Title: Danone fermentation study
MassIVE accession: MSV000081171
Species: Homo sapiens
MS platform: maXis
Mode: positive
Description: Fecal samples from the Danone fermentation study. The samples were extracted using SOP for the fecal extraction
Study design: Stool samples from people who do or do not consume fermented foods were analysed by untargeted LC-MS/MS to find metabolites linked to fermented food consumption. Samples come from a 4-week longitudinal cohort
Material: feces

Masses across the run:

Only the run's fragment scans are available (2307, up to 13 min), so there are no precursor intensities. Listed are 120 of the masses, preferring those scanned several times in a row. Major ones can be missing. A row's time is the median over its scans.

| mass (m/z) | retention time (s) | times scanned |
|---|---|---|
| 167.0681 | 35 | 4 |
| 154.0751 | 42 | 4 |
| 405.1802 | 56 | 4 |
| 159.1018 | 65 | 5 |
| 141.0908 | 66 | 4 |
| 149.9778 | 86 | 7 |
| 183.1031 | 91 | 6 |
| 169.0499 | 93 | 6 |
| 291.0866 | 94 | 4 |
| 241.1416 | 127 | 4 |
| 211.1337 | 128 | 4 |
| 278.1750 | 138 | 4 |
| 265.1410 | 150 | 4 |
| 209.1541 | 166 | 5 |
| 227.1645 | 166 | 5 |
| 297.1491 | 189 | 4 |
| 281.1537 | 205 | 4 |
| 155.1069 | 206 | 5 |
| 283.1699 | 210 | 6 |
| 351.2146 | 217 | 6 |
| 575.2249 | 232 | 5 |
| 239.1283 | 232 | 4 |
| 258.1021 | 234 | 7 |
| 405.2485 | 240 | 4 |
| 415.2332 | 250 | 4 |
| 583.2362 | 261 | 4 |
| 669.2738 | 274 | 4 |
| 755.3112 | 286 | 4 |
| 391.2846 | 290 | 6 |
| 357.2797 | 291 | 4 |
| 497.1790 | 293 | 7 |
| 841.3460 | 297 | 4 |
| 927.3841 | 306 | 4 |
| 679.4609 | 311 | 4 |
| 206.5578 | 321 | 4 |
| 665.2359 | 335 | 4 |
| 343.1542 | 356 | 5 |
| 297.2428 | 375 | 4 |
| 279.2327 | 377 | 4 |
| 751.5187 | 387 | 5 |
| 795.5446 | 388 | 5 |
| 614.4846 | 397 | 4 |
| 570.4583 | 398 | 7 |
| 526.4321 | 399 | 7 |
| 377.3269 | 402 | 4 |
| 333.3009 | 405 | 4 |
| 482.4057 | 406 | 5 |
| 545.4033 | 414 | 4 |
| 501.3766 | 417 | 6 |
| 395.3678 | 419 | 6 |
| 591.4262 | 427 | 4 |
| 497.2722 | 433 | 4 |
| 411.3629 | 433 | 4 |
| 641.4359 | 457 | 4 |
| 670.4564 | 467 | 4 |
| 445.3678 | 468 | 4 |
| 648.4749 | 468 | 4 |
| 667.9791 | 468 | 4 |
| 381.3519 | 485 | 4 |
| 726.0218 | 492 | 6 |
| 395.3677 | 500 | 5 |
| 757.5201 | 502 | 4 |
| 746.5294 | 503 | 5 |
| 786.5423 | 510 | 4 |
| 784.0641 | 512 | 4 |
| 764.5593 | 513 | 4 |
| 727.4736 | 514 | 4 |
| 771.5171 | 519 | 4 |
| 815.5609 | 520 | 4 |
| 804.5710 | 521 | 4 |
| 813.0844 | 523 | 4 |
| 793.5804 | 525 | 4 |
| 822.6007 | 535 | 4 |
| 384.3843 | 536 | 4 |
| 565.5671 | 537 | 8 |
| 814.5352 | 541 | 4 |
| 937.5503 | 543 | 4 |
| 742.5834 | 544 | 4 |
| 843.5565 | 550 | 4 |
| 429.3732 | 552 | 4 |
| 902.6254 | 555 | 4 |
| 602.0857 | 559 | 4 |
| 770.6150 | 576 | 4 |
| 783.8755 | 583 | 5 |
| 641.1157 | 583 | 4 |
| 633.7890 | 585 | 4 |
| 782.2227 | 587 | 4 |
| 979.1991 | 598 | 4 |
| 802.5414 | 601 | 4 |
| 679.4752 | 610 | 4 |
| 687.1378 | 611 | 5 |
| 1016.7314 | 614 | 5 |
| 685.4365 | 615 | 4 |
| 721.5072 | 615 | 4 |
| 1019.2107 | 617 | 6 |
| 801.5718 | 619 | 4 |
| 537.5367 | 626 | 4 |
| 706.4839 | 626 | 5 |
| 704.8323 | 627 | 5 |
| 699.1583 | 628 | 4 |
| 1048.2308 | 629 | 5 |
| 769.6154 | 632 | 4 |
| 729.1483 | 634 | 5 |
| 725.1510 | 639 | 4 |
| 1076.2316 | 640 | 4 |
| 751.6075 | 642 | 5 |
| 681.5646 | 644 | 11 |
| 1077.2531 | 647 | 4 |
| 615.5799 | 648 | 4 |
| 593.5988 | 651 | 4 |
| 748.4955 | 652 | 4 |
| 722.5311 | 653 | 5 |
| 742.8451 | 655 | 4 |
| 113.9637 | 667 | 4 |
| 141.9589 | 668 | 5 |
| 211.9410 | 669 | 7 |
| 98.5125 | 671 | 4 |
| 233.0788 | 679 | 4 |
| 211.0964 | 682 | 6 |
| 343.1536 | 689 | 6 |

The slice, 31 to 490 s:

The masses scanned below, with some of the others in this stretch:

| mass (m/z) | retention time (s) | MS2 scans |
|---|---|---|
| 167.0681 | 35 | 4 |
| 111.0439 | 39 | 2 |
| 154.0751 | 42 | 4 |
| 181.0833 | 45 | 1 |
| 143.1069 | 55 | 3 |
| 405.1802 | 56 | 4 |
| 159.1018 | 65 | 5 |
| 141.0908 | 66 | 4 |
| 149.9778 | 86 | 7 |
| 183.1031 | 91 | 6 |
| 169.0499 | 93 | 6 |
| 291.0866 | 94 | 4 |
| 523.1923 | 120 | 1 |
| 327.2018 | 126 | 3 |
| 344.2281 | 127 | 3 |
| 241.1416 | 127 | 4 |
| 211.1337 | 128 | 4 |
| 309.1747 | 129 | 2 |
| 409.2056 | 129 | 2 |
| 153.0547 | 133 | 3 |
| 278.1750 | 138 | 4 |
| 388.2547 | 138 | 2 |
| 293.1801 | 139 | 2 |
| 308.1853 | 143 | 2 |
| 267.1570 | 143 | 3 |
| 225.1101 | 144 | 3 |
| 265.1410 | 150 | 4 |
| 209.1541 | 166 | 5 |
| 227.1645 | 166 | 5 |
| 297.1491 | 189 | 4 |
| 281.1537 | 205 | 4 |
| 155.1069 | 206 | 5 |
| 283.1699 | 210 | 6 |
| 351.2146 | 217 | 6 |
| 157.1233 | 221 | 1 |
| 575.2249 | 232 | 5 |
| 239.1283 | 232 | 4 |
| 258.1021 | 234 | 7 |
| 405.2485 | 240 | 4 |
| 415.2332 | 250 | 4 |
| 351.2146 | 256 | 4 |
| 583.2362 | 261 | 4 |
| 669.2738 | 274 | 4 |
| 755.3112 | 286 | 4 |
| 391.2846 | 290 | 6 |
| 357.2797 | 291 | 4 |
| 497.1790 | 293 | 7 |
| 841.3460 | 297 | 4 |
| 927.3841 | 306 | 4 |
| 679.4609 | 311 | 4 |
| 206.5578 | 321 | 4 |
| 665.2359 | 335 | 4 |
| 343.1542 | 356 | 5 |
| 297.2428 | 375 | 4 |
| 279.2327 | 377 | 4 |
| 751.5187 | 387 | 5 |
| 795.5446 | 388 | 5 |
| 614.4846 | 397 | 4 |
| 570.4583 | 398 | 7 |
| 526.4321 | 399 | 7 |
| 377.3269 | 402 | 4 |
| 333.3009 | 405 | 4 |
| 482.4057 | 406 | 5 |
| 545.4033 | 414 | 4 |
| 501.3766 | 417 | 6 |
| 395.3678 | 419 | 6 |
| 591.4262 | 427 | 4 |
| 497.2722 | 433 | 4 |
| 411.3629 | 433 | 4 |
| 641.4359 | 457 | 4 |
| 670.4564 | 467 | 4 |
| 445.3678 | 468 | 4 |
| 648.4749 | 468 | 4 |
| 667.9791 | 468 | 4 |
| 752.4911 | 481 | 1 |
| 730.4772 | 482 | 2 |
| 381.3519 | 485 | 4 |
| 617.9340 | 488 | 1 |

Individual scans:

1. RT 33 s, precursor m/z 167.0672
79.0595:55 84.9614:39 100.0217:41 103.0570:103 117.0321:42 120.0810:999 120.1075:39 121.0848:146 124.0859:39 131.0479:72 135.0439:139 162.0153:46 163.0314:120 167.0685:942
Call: Likely inorganic or metal-containing ion. This scan alone may not settle the call.

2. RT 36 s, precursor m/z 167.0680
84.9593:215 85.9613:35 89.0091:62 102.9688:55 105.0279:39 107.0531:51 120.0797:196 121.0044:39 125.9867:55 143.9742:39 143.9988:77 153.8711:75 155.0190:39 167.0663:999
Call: Likely inorganic or metal-containing ion. This scan alone may not settle the call.

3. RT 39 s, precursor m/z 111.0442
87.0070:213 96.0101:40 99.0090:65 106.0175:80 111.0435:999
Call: Best ion formula, uncertain: C6H7O2+. This scan alone may not settle the call.

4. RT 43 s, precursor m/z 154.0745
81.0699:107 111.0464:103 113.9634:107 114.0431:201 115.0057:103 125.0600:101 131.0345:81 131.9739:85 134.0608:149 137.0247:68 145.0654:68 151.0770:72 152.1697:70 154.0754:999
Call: Small ions: 125.0600 C7H9O2+, 81.0699 C6H9+. No confident formula. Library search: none.

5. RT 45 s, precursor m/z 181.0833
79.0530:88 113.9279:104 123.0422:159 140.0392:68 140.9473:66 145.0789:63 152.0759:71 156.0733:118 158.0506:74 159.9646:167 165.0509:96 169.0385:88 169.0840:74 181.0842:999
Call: Best ion formula, uncertain: C8H14NaO3+. Another ion of the same compound would help confirm this.

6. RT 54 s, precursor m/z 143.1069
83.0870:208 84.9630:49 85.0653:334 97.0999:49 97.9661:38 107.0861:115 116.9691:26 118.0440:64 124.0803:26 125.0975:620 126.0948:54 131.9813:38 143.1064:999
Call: Ion formula C8H15O2+; adduct and structure open. This scan alone may not settle the call.

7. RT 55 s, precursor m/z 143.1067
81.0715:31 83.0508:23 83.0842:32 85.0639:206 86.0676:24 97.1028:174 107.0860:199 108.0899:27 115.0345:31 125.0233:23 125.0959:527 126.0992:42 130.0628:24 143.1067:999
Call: C8H15O2+; most likely C8H14O2 as [M+H]+. No structure assigned. This scan alone may not settle the call.
Possible structures for C8H14O2 [M+H]+ (probability):
0.09 gamma-Octanolactone, CCCCC1CCC(=O)O1
0.04 3,6-Octanedione, CCC(=O)CCC(=O)CC
0.03 6-methylheptane-2,5-dione, CC(=O)CCC(=O)C(C)C
0.03 3-methylheptane-2,6-dione, CC(=O)CCC(C)C(C)=O
0.03 2,5-Octanedione, CCCC(=O)CCC(C)=O
0.78 something else
Peak assignments:
85.0639 = C5H9O+
107.0860 = C8H11+
125.0959 = C8H13O+
143.1067 = precursor

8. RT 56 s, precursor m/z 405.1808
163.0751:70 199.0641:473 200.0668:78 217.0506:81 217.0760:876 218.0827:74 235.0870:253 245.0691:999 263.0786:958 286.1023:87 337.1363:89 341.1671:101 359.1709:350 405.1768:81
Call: Best ion formula, uncertain: C24H25N2O4+. This scan alone may not settle the call.
Peak assignments:
163.0751 = C10H11O2+
199.0641 = C12H9NO2+•
217.0506 = C12H9O4+
217.0760 = C15H9N2+
235.0870 = C15H11N2O+
245.0691 = C13H11NO4+•
405.1768 = precursor

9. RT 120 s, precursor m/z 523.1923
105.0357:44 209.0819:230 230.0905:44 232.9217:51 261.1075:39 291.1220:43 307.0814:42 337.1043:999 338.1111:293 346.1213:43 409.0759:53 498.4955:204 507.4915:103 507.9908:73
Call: Candidate ion formulas, none certain: C24H31N2O11+, score 0.10. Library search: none.

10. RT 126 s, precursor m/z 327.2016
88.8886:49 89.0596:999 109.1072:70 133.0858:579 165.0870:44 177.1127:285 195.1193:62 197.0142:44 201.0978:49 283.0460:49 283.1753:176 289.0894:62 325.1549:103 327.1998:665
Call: heptaethylene glycol, OCCOCCOCCOCCOCCOCCOCCO; C14H30O8, [M+H]+. No standard was run. Class: Organooxygen compounds.
Possible structures for C14H30O8 [M+H]+ (probability):
1.00 heptaethylene glycol, OCCOCCOCCOCCOCCOCCOCCO
0.00 something else
Peak assignments:
89.0596 = C4H9O2+
133.0858 = C6H13O3+
177.1127 = C8H17O4+
283.1753 = C12H27O7+

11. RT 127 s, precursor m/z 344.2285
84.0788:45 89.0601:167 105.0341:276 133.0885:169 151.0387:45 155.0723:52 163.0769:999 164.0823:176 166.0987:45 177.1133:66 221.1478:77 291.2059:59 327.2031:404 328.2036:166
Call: Appears at about the same time as scan 10, and the two masses fit one molecule, C14H30O8, as [M+H]+ there and [M+NH4]+ here. So this ion is probably C14H34NO8+.

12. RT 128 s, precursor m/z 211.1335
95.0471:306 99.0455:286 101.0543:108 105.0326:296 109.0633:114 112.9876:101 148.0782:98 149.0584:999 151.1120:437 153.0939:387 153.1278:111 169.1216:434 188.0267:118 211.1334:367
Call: Ion formula C12H19O3+; adduct and structure open. This scan alone may not settle the call.

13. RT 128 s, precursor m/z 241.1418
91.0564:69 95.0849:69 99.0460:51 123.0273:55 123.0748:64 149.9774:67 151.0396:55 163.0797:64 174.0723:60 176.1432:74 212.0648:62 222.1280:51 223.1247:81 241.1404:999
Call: Best ion formula, uncertain: C11H22NaO4+. This scan alone may not settle the call.

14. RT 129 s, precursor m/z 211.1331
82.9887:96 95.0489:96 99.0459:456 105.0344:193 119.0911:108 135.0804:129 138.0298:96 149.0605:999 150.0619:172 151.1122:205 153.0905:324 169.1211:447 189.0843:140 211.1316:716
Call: C12H19O3+; most likely C12H18O3 as [M+H]+. No structure assigned. This scan alone may not settle the call.
Peak assignments:
95.0489 = C6H7O+
105.0344 = C7H5O+
135.0804 = C9H11O+
149.0605 = C9H9O2+
151.1122 = C10H15O+
153.0905 = C9H13O2+
211.1316 = precursor

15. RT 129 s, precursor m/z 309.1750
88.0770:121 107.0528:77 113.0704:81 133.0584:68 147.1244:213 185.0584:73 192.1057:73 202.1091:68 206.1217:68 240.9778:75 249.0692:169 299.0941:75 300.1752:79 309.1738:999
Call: Small ions: 147.1244 C5H15N4O+, 113.0704 C5H9N2O+. No confident formula. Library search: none.

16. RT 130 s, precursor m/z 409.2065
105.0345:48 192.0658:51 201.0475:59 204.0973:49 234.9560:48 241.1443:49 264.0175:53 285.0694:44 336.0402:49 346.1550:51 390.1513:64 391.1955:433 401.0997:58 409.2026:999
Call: Mass differences fit H2O to 391.1955. No confident formula. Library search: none.

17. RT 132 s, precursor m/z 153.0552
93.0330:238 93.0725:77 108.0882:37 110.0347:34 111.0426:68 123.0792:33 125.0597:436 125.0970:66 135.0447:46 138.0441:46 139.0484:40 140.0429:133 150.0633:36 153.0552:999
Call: C8H9O3+; most likely C8H8O3 as [M+H]+. No structure assigned.
Possible structures for C8H8O3 [M+H]+ (probability):
0.07 Vanillin, COc1cc(C=O)ccc1O
0.04 5-methoxy-4-oxocyclohexa-1,5-diene-1-carbaldehyde, COC1=CC(C=O)=CCC1=O
0.04 2-methylidene-5,6-dihydro-4H-furo[2,3-b]pyran-3-one, C=C1OC2=C(CCCO2)C1=O
0.85 something else
Peak assignments:
93.0330 = C6H5O+
125.0597 = C7H9O2+
135.0447 = C8H7O2+
153.0552 = precursor

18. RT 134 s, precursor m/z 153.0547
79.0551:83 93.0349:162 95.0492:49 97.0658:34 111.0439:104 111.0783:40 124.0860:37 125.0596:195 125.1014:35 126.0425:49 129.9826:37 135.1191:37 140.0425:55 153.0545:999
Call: C8H9O3+; most likely C8H8O3 as [M+H]+. No structure assigned.

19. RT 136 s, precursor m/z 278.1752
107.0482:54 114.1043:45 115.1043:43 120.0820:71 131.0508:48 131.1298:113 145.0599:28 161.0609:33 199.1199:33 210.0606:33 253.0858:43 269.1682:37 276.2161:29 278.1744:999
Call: C16H24NO3+; most likely C16H23NO3 as [M+H]+. No structure assigned.

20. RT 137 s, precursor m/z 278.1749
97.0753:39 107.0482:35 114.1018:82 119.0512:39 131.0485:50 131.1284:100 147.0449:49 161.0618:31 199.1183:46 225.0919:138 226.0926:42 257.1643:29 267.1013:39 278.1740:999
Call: Best ion formula, uncertain: C16H24NO3+. This scan alone may not settle the call.

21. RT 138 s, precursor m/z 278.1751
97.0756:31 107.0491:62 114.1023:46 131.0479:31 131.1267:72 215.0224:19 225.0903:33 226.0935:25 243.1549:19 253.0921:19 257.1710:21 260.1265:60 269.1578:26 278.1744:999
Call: Best ion formula, uncertain: C16H24NO3+. This scan alone may not settle the call.

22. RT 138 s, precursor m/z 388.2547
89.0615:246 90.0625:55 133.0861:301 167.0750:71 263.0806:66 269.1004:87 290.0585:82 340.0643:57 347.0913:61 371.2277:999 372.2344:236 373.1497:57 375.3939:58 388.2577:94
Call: [M+NH4]+ of C16H34O9, probably Octaethylene glycol, OCCOCCOCCOCCOCCOCCOCCOCCO. This scan alone may not settle the call.
Possible structures for C16H34O9 [M+NH4]+ (probability):
0.78 Octaethylene glycol, OCCOCCOCCOCCOCCOCCOCCOCCO
0.22 something else
Peak assignments:
133.0861 = C6H13O3+
371.2277 = C16H35O9+
388.2577 = precursor

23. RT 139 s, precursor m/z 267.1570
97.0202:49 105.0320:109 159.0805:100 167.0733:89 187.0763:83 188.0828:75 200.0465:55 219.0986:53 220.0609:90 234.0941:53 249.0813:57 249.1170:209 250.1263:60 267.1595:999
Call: No confident formula. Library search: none.

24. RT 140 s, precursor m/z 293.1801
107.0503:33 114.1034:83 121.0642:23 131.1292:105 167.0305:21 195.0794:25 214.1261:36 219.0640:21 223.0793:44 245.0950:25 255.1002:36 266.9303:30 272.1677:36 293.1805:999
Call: Small ions: 131.1292 C5H15N4+. No confident formula. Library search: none.

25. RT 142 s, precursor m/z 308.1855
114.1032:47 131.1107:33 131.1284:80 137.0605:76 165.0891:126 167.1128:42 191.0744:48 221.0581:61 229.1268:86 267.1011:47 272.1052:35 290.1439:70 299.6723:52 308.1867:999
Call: Best ion formula, uncertain: C17H26NO4+.

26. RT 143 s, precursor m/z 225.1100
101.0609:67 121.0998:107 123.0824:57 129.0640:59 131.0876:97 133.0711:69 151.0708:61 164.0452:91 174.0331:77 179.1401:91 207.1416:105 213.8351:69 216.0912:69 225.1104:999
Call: Best ion formula, uncertain: C10H18NaO4+. This scan alone may not settle the call.

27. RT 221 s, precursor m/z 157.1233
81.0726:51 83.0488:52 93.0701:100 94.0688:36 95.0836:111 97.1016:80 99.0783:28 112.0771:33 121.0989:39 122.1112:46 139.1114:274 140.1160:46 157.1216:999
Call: C9H17O2+; most likely C9H16O2 as [M+H]+. No structure assigned. This scan alone may not settle the call.
Possible structures for C9H16O2 [M+H]+ (probability):
0.20 Delta-nonalactone, CCCCC1CCCC(=O)O1
0.06 -Nonanolactone, CCCCCC1CCC(=O)O1
0.05 3-Methyl-4-octanolide, CCCCC1OC(=O)CC1C
0.69 something else
Peak assignments:
83.0488 = C5H7O+
93.0701 = C7H9+
97.1016 = C7H13+
139.1114 = C9H15O+
157.1216 = precursor

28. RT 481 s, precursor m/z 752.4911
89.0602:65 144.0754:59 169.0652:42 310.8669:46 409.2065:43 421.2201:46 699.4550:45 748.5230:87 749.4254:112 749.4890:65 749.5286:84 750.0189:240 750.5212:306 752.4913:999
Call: Small ions: 89.0602 C4H9O2+. No confident formula. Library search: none.

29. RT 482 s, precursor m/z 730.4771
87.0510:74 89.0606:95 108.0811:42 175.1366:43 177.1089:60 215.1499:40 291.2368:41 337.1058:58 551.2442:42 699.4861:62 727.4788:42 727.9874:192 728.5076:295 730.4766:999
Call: Small ions: 108.0811 C7H10N+, 89.0606 C4H9O2+. No confident formula. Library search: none.

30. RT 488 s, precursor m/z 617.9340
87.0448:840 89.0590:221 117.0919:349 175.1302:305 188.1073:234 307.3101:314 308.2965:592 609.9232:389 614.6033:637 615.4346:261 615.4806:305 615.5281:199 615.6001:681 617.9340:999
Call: Small ions: 117.0919 C6H13O2+, 89.0590 C4H9O2+, 87.0448 C4H7O2+. No confident formula. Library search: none.

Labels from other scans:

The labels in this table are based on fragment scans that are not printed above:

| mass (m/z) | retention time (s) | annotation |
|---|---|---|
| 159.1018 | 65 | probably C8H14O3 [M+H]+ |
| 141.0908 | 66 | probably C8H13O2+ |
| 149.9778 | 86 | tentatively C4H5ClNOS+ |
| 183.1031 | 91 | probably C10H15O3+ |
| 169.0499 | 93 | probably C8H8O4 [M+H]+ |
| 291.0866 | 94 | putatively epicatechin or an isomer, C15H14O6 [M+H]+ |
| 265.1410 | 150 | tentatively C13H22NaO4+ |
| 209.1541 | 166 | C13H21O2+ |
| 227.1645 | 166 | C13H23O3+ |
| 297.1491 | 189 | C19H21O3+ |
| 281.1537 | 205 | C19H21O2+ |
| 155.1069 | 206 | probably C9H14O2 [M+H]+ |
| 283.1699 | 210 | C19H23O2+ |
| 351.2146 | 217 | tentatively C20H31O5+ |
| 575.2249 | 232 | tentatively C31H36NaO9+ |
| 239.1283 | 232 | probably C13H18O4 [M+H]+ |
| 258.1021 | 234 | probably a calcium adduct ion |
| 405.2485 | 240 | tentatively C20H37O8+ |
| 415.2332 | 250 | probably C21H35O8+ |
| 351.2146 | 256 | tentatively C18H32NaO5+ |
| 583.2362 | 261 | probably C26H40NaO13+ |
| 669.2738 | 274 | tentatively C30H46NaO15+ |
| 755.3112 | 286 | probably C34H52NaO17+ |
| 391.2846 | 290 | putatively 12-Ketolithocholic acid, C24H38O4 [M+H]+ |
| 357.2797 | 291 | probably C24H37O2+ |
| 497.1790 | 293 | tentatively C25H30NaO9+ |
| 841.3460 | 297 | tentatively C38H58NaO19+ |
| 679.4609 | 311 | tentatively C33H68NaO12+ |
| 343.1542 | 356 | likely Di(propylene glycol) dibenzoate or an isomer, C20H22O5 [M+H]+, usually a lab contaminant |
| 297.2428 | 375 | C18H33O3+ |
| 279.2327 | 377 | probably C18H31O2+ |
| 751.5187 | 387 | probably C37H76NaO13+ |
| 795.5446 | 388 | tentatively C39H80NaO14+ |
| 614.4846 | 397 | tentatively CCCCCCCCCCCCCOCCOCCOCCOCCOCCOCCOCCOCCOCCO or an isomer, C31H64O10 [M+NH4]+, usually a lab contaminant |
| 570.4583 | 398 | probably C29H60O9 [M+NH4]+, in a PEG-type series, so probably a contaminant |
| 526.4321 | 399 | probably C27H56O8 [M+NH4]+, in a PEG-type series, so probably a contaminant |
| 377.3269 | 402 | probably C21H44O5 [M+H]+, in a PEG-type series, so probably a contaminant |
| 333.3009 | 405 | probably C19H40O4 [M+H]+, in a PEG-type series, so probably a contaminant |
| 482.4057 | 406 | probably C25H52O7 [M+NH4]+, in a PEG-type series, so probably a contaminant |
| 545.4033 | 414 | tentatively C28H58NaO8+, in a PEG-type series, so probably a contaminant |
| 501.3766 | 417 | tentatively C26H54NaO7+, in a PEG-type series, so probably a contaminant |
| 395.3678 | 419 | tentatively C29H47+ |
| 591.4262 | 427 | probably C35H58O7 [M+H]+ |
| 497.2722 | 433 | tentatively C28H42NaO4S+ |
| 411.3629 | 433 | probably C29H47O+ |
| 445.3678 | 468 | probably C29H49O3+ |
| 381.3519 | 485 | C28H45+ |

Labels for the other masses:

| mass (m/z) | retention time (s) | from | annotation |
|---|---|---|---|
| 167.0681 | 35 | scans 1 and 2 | probably an inorganic or metal-containing ion |
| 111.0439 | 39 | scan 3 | tentatively C6H7O2+ |
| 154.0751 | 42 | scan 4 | not assigned |
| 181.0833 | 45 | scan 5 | tentatively C8H14NaO3+ |
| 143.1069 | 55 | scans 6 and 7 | probably C8H14O2 [M+H]+ |
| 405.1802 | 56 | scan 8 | tentatively C24H25N2O4+ |
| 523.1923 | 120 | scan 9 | not assigned |
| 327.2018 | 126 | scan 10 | heptaethylene glycol, C14H30O8 [M+H]+, usually a lab contaminant |
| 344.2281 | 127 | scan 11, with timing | probably [M+NH4]+ of the molecule that gives 327.2018 (heptaethylene glycol), usually a lab contaminant |
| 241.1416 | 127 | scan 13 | tentatively C11H22NaO4+ |
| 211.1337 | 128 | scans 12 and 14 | probably C12H18O3 [M+H]+ |
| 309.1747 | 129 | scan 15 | not assigned |
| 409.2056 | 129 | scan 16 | not assigned |
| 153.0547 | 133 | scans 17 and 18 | probably C8H8O3 [M+H]+ |
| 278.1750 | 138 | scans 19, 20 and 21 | probably C16H23NO3 [M+H]+ |
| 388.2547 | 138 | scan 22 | likely Octaethylene glycol, C16H34O9 [M+NH4]+, usually a lab contaminant |
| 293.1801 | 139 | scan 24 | not assigned |
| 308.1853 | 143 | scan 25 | tentatively C17H26NO4+ |
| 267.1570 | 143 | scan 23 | not assigned |
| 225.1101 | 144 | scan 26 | tentatively C10H18NaO4+ |
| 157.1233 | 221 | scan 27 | probably C9H16O2 [M+H]+ |
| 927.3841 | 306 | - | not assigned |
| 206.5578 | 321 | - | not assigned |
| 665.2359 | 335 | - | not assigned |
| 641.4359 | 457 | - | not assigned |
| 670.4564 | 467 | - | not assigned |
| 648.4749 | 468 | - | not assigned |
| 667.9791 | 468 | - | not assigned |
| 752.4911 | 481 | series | likely an ethoxylated polymer, one of a series 44.026 Da apart in neutral mass |
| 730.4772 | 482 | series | likely an ethoxylated polymer, one of a series 44.026 Da apart in neutral mass |
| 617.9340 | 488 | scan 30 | not assigned |

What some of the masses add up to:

- At 126 s, 2 masses probably come from one molecule, heptaethylene glycol (C14H30O8), usually a lab contaminant: 327.2018 [M+H]+ and 344.2281 [M+NH4]+.